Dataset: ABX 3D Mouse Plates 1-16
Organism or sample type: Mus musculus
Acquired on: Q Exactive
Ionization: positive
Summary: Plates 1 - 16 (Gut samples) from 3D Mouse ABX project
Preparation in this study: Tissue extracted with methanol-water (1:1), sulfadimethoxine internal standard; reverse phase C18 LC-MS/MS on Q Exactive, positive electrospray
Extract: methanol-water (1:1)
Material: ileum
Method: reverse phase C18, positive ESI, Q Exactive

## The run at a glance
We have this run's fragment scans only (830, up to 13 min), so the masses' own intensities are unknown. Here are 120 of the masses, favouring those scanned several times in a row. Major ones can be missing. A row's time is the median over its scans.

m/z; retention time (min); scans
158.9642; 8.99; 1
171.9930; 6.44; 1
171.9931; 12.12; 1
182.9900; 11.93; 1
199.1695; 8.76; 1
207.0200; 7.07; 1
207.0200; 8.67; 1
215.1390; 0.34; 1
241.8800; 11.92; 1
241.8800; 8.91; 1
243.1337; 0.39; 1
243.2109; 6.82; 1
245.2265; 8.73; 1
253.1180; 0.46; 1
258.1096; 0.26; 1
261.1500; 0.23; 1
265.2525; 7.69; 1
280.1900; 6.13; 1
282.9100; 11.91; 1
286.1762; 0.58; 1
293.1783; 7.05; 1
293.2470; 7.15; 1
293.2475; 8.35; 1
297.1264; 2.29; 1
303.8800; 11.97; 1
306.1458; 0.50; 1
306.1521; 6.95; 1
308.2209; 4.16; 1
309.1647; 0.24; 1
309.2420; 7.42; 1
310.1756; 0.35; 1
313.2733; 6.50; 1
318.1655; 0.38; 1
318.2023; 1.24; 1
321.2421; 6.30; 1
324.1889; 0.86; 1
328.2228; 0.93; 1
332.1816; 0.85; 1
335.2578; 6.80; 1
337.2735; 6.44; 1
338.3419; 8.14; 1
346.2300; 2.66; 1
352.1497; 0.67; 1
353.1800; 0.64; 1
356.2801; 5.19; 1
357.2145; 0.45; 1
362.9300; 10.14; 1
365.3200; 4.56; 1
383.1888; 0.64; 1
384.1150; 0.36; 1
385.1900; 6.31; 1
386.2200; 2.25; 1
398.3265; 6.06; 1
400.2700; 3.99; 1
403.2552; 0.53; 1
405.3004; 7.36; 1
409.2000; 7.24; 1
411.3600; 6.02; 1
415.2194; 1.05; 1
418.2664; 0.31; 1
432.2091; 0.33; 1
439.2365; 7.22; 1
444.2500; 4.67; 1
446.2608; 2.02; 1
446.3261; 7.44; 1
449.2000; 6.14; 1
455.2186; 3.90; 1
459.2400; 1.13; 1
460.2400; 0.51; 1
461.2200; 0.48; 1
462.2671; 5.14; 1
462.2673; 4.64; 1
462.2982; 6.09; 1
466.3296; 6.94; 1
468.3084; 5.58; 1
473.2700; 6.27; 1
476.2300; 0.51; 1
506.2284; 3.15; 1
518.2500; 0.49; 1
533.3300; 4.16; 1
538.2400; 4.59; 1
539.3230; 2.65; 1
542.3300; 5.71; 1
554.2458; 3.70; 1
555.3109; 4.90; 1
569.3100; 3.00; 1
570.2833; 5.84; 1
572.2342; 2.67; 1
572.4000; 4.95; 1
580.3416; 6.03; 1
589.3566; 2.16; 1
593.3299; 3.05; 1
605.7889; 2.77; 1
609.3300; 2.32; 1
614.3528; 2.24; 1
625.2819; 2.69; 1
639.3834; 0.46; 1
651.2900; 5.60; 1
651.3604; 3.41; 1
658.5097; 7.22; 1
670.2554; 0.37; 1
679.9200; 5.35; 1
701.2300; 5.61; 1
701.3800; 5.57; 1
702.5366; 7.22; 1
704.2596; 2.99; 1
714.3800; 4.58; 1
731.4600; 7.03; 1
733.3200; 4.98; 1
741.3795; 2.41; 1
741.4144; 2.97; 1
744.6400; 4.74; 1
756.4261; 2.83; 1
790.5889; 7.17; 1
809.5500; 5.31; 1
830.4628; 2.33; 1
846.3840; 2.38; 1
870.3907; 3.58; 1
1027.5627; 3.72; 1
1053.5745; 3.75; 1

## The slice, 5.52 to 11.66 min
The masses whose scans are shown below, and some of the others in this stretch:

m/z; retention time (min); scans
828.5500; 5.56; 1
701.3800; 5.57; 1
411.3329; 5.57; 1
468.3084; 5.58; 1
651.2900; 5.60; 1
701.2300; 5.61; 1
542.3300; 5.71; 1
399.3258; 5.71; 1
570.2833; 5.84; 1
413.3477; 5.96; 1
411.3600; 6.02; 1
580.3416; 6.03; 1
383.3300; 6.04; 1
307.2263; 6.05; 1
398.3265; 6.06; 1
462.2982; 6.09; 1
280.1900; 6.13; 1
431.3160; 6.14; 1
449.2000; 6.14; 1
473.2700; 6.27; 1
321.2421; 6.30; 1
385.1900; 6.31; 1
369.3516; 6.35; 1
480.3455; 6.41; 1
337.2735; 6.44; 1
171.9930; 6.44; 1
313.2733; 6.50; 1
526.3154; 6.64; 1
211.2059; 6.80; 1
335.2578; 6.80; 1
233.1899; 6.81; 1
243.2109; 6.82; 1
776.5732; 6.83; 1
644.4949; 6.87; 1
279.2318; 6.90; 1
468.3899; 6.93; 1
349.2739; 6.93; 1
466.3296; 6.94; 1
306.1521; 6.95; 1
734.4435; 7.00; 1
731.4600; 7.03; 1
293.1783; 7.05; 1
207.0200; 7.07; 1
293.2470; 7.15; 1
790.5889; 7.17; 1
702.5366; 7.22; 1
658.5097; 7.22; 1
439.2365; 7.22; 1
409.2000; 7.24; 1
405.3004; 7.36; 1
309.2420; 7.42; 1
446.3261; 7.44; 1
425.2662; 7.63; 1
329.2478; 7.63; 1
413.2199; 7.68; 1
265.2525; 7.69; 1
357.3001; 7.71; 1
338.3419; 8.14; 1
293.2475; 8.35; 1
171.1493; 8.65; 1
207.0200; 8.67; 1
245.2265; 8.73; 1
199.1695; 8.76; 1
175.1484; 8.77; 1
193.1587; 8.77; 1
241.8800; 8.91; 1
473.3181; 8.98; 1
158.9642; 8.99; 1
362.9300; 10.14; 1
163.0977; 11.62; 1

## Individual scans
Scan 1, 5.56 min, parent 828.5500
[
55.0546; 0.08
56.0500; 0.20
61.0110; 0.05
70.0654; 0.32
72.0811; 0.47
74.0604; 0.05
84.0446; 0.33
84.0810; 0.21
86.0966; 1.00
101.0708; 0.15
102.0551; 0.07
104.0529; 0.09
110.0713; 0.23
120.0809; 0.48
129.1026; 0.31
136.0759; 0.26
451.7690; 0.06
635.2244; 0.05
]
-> Small ions: 120.0809 C8H10N+, 86.0966 C5H12N+, 84.0446 C4H6NO+, 72.0811 C4H10N+, 70.0654 C4H8N+. Commonly read as 120.0809 (phenylalanine immonium), 86.0966 (leucine or isoleucine immonium), 84.0446 (glutamate or glutamine fragment), though other structures fit.

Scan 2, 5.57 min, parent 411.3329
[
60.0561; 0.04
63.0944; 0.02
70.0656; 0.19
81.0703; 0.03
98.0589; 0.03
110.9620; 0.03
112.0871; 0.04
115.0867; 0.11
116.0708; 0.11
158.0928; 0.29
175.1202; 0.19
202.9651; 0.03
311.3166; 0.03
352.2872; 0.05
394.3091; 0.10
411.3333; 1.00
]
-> Peaks explained: 158.0928 C6H12N3O2+, 70.0656 C4H8N+. Tentative: FA 16:1 amide of arginine (C22H42N4O3, [M+H]+). Belongs to N-acyl amide.

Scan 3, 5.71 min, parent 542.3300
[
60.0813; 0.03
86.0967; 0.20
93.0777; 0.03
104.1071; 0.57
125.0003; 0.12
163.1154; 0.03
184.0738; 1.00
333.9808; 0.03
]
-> Small ions: 104.1071 C5H14NO+, 86.0967 C5H12N+. Commonly read as 104.1071 (choline), though other structures fit. Tentative formulas, best first: C26H49NNaO9+, score 0.48.

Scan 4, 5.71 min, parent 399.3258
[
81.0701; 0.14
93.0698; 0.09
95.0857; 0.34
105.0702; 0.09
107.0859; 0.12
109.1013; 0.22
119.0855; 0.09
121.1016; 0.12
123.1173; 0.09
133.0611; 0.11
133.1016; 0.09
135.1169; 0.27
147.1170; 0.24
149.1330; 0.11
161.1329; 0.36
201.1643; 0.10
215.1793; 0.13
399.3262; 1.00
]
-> Assigned product ions: 161.1329 C12H17+, 95.0857 C7H11+. C27H43O2+; most likely C27H46O4 as [M+H-2H2O]+. No structure assigned. Class: Steroids and steroid derivatives.
Possible structures (probability):
  3beta,7beta-Dihydroxy-5beta-cholestan-26-oic acid, CC(CCCC(C)C1CCC2C3C(O)CC4CC(O)CCC4(C)C3CCC12C)C(=O)O as [M+H-2H2O]+ 0.10
  3-hydroxy-5-cholestenoic acid, CC(CCCC(C)C1CCC2C3CC=C4CC(O)CCC4(C)C3CCC12C)C(=O)O as [M+H-H2O]+ 0.10
  none of these 0.80

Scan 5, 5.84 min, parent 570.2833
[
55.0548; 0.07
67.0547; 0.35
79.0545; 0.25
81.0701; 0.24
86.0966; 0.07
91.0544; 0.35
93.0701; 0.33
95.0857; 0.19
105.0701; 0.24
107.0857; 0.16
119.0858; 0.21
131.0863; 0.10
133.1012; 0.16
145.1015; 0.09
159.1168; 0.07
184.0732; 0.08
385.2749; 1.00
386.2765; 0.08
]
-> Assigned product ions: 385.2749 C25H37O3+, 91.0544 C7H7+, 67.0547 C5H7+. Composition C28H45NO9P+; not identified further. Class: Glycerophospholipids.

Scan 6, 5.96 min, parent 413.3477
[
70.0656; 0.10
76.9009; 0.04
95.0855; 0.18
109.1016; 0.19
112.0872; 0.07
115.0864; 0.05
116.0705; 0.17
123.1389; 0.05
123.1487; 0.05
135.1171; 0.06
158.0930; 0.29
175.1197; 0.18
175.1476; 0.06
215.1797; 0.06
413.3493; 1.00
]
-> Peaks explained: 158.0930 C6H12N3O2+, 109.1016 C8H13+. Tentatively C16:0 N-Acyl Arginine, CCCCCCCCCCCCCCCC(=O)NC(CCCN=C(N)N)C(=O)O or a related isomer (C22H44N4O3, [M+H]+). Class: Carboxylic acids and derivatives.
Possible structures for C22H44N4O3 [M+H]+ (probability):
  C16:0 N-Acyl Arginine, CCCCCCCCCCCCCCCC(=O)NC(CCCN=C(N)N)C(=O)O 0.35
  CCCCCCCCCCCCCCCC(=O)N(CCCC(N)C(=O)O)C(=N)N 0.11
  none of these 0.54

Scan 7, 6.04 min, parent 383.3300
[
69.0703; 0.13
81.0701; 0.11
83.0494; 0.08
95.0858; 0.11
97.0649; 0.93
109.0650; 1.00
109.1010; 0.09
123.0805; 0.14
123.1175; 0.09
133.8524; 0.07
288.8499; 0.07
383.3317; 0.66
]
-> Fragment formulas: 123.0805 C8H11O+, 109.0650 C7H9O+, 97.0649 C6H9O+. [M+H]+ of C27H42O; best candidate, uncertain: CC(C)=CCCC(C)C1CCC2C3CC=C4CC(=O)CCC4(C)C3CCC12C. Class: Steroids and steroid derivatives.
Possible structures for C27H42O [M+H]+ (probability):
  CC(C)=CCCC(C)C1CCC2C3CC=C4CC(=O)CCC4(C)C3CCC12C 0.64
  none of these 0.36

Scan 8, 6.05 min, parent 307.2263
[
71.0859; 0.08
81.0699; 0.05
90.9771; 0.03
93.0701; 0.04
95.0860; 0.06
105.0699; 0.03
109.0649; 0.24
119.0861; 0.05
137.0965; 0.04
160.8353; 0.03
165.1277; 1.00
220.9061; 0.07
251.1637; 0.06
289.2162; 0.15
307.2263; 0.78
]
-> Peaks explained: 165.1277 C11H17O+, 109.0649 C7H9O+. Composition C19H31O3+; not identified further.

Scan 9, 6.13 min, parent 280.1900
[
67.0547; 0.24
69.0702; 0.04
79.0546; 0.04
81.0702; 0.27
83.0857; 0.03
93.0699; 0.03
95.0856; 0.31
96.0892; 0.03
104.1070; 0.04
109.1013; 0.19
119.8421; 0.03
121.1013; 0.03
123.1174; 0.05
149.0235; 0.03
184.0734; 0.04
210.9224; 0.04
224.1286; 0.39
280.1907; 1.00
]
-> Peaks explained: 224.1286 C12H18NO3+, 95.0856 C7H11+. Composition C16H26NO3+; not identified further.

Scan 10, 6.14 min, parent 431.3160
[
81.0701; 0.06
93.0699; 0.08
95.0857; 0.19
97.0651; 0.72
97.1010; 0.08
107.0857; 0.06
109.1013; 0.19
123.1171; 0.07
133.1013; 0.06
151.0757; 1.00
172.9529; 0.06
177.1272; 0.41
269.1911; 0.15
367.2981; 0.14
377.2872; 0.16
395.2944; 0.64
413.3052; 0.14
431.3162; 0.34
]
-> Peaks explained: 395.2944 C27H39O2+, 177.1272 C12H17O+, 151.0757 C9H11O2+, 109.1013 C8H13+, 97.0651 C6H9O+, 95.0857 C7H11+. Composition C27H43O4+; not identified further. Class: Steroids and steroid derivatives.

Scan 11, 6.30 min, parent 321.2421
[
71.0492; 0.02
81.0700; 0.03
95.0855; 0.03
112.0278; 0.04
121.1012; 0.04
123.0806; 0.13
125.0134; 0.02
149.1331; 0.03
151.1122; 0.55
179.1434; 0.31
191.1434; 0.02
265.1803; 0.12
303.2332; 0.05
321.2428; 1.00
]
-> Assigned product ions: 303.2332 C20H31O2+, 265.1803 C16H25O3+, 179.1434 C12H19O+, 151.1122 C10H15O+, 123.0806 C8H11O+, 121.1012 C9H13+. Composition C20H33O3+; not identified further.

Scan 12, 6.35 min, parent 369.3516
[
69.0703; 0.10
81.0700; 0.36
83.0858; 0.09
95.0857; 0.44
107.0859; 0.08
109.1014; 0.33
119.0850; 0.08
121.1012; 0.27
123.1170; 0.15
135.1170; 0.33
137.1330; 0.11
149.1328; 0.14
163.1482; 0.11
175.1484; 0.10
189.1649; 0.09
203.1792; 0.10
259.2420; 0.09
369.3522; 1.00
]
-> Peaks explained: 109.1014 C8H13+, 95.0857 C7H11+, 81.0700 C6H9+. Composition C27H45+; not identified further. Class: Steroids and steroid derivatives.

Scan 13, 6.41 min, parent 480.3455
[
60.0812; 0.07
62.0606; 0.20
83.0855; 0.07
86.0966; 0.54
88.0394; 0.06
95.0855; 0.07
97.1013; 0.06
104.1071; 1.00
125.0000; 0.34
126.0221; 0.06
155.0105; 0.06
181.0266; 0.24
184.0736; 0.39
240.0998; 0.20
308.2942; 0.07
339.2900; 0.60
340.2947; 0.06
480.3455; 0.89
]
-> Assigned ions: 339.2900 C21H39O3+, 184.0736 C5H15NO4P+, 181.0266 C5H10O5P+, 125.0000 C2H6O4P+, 104.1071 C5H14NO+, 86.0966 C5H12N+. C24H51NO6P+; most likely C24H50NO6P as [M+H]+. No structure assigned. Class: Glycerophospholipids.

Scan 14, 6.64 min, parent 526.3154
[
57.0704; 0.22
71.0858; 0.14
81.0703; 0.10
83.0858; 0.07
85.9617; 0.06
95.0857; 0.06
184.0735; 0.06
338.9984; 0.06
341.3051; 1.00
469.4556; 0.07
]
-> Assigned ions: 341.3051 C21H41O3+, 57.0704 C4H9+. Composition C24H49NO9P+; not identified further. Class: Glycerophospholipids.

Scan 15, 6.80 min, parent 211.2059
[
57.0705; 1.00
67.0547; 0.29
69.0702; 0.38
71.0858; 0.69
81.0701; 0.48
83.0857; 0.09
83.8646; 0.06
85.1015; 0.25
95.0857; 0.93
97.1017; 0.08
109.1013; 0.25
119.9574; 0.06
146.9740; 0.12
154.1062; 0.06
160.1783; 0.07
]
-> Assigned product ions: 95.0857 C7H11+, 81.0701 C6H9+, 71.0858 C5H11+, 69.0702 C5H9+, 67.0547 C5H7+, 57.0705 C4H9+. Composition C14H27O+; not identified further. Class: Fatty Acyls.

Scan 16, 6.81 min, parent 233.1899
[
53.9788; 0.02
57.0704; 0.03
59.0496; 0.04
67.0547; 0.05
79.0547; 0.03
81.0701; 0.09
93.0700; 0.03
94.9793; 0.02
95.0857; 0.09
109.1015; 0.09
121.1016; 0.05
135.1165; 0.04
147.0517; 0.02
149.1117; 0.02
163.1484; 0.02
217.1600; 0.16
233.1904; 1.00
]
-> Assigned product ions: 109.1015 C8H13+, 81.0701 C6H9+. Composition C16H25O+; not identified further.
Possible structures for C16H24O [M+H]+ (probability):
  1-(2,6,6-Trimethyl-2-cyclohexen-1-yl)-1,6-heptadien-3-one, C=CCCC(=O)C=CC1C(C)=CCCC1(C)C 0.07
  2,6-ditert-butyl-4-ethenylphenol, C=Cc1cc(C(C)(C)C)c(O)c(C(C)(C)C)c1 0.05
  none of these 0.88

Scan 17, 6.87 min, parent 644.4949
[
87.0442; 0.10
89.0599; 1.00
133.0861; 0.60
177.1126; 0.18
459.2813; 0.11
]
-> Assigned product ions: 133.0861 C6H13O3+, 89.0599 C4H9O2+. C32H70NO11+; most likely C32H66O11 as [M+NH4]+. No structure assigned. Class: Organooxygen compounds.
Possible structures for C32H66O11 [M+NH4]+ (probability):
  CCCCCCCCCCCCOCCOCCOCCOCCOCCOCCOCCOCCOCCOCCO 0.37
  CC(C)CC(C)CC(CC(C)C)OCCOCCOCCOCCOCCOCCOCCOCCOCCOCCO 0.06
  CCCCCCCCCCC(C)OCCOCCOCCOCCOCCOCCOCCOCCOCCOCCO (in silico) 0.04
  none of these 0.53

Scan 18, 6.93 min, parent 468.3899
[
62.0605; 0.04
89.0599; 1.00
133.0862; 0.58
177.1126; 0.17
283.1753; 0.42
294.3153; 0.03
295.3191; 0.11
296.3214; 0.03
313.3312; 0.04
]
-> C24H54NO7+; most likely C24H50O7 as [M+NH4]+. No structure assigned. Class: Organooxygen compounds.
Possible structures for C24H50O7 [M+NH4]+ (probability):
  Hexaethylene glycol monododecyl ether, CCCCCCCCCCCCOCCOCCOCCOCCOCCOCCO 0.15
  CCCCCCCCCCC(C)OCCOCCOCCOCCOCCOCCO (in silico) 0.05
  CCCCCCCC(CCCC)OCCOCCOCCOCCOCCOCCO 0.04
  none of these 0.76

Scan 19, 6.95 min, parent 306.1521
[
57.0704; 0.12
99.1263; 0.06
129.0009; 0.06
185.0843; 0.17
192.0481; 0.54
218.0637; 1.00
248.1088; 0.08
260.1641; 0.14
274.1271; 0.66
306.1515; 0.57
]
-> Fragments: 274.1271 C16H20NOS+, 260.1641 C16H22NO2+, 218.0637 C12H12NOS+, 192.0481 C10H10NOS+, 129.0009 C5H5O2S+, 57.0704 C4H9+. Formula C17H23NO2S ([M+H]+), rings plus double bonds: 7. No structure assigned.

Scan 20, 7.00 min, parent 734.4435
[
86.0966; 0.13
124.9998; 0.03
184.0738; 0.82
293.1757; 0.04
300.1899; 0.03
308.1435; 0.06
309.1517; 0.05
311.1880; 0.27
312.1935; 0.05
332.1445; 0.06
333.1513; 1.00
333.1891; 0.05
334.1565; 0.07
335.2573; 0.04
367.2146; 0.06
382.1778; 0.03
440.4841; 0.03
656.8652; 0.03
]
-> Small ions: 86.0966 C5H12N+. Tentative formulas, best first: C38H65NNaO11+, score 0.15.

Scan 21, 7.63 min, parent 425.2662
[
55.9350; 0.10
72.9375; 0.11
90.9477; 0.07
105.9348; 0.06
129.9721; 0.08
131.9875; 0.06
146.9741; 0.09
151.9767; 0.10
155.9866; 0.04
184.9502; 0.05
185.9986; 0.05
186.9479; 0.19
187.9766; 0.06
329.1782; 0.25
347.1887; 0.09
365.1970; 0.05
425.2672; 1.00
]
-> Ion formula probably C20H42O7P+. This ion alone may not settle the call.

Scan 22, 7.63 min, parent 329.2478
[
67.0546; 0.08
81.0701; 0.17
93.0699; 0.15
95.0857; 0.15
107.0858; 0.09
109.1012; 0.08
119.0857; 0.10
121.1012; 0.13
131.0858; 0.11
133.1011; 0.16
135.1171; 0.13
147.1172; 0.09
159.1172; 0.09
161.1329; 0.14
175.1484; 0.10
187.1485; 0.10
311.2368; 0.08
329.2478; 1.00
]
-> Assigned product ions: 133.1011 C10H13+, 95.0857 C7H11+, 81.0701 C6H9+. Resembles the [M+H-H2O]+ spectrum of FA 20:4;O (m/z 303.2319); the precursor differs by +C2H2. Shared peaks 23, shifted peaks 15. Ion formula C22H33O2+. Likely change: C2H2 more (two carbons and a double bond). The scaffold is a hypothesis.

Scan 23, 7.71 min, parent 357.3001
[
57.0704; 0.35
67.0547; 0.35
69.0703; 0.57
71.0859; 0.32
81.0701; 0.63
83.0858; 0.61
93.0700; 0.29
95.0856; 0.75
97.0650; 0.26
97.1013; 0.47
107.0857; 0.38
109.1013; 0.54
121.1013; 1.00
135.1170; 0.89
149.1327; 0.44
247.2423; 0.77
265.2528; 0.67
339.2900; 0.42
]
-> Peaks explained: 135.1170 C10H15+, 121.1013 C9H13+. C21H40O4, seen as [M+H]+: MG 18:1. Double-bond position and branching are not determined. Compound class: monoacylglycerol.

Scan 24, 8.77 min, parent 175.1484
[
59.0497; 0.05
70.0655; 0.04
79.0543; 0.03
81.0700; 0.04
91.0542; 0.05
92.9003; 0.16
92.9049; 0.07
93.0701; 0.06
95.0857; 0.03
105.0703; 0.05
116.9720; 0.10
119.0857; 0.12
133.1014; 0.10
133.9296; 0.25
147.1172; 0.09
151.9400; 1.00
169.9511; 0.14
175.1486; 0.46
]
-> Neutral losses: C4H8 to 119.0857. Ion formula probably C13H19+. This ion alone may not settle the call. Much of the strong signal is not assigned to this ion.

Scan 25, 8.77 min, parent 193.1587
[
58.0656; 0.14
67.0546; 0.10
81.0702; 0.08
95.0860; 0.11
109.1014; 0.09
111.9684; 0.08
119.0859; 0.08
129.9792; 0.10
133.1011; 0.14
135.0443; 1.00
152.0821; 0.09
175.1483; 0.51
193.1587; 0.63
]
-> Neutral losses: H2O to 175.1483. Fragments: 175.1483 C13H19+, 133.1011 C10H13+, 95.0860 C7H11+. C13H21O+; most likely C13H20O as [M+H]+. No structure assigned.

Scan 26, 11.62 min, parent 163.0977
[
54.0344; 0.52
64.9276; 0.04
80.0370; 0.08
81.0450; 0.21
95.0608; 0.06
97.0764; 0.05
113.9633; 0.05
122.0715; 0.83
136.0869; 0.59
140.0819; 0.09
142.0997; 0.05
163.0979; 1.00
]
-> Fragments: 136.0869 C7H10N3+, 122.0715 C6H8N3+, 97.0764 C5H9N2+, 95.0608 C5H7N2+, 81.0450 C4H5N2+, 54.0344 C3H4N+. Composition C8H11N4+; not identified further.

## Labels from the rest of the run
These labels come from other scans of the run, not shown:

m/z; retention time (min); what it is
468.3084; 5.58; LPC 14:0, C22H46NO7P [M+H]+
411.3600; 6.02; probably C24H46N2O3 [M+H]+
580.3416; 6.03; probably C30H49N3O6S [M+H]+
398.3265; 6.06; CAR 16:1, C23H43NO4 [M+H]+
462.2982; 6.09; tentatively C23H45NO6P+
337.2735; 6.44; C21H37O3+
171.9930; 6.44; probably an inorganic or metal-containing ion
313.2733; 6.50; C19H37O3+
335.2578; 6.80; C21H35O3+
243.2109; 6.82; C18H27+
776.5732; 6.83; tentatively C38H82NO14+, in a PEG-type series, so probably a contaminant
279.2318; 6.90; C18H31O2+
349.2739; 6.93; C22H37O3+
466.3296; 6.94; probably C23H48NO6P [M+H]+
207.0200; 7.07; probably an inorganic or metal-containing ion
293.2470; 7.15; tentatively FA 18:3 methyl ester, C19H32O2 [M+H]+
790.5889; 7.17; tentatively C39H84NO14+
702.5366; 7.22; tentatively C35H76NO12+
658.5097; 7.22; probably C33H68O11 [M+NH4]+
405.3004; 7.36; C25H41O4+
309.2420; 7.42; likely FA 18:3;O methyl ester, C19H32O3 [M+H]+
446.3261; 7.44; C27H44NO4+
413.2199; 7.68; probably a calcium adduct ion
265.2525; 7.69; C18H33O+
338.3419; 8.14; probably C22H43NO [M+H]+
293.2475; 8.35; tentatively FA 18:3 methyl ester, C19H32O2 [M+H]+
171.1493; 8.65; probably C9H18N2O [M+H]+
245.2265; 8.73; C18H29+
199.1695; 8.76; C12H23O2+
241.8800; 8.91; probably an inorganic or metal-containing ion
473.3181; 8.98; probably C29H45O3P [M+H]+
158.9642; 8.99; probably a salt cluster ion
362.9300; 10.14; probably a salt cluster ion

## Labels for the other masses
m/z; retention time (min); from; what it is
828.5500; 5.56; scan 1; unlabelled
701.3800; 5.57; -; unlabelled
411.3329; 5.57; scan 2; tentatively FA 16:1 amide of arginine or an isomer, C22H42N4O3 [M+H]+
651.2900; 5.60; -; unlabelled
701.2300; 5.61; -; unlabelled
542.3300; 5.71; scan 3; unlabelled
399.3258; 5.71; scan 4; probably C27H46O4 [M+H-2H2O]+
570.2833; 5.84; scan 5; C28H45NO9P+
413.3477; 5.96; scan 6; tentatively C16:0 N-Acyl Arginine or an isomer, C22H44N4O3 [M+H]+
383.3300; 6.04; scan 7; tentatively CC(C)=CCCC(C)C1CCC2C3CC=C4CC(=O)CCC4(C)C3CCC12C, C27H42O [M+H]+
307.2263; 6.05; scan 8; C19H31O3+
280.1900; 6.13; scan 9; C16H26NO3+
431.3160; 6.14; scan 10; C27H43O4+
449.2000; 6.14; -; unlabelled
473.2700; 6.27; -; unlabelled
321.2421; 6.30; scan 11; C20H33O3+
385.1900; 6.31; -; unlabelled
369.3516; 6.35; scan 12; C27H45+
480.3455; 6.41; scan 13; probably C24H50NO6P [M+H]+
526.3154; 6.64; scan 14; C24H49NO9P+
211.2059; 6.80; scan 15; C14H27O+
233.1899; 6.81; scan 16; C16H25O+
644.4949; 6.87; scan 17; probably C32H66O11 [M+NH4]+, in a PEG-type series, so probably a contaminant
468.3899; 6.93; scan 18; probably C24H50O7 [M+NH4]+, in a PEG-type series, so probably a contaminant
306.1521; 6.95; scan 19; probably C17H23NO2S [M+H]+
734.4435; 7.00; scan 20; unlabelled
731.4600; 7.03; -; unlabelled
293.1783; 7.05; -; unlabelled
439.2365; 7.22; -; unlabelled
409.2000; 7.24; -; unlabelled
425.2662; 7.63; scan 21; tentatively C20H42O7P+
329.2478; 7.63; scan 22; C22H33O2+
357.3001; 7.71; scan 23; putatively MG 18:1, C21H40O4 [M+H]+
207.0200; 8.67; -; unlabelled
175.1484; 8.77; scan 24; tentatively C13H19+ (the spectrum may be mixed)
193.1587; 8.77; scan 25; probably C13H20O [M+H]+
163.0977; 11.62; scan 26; C8H11N4+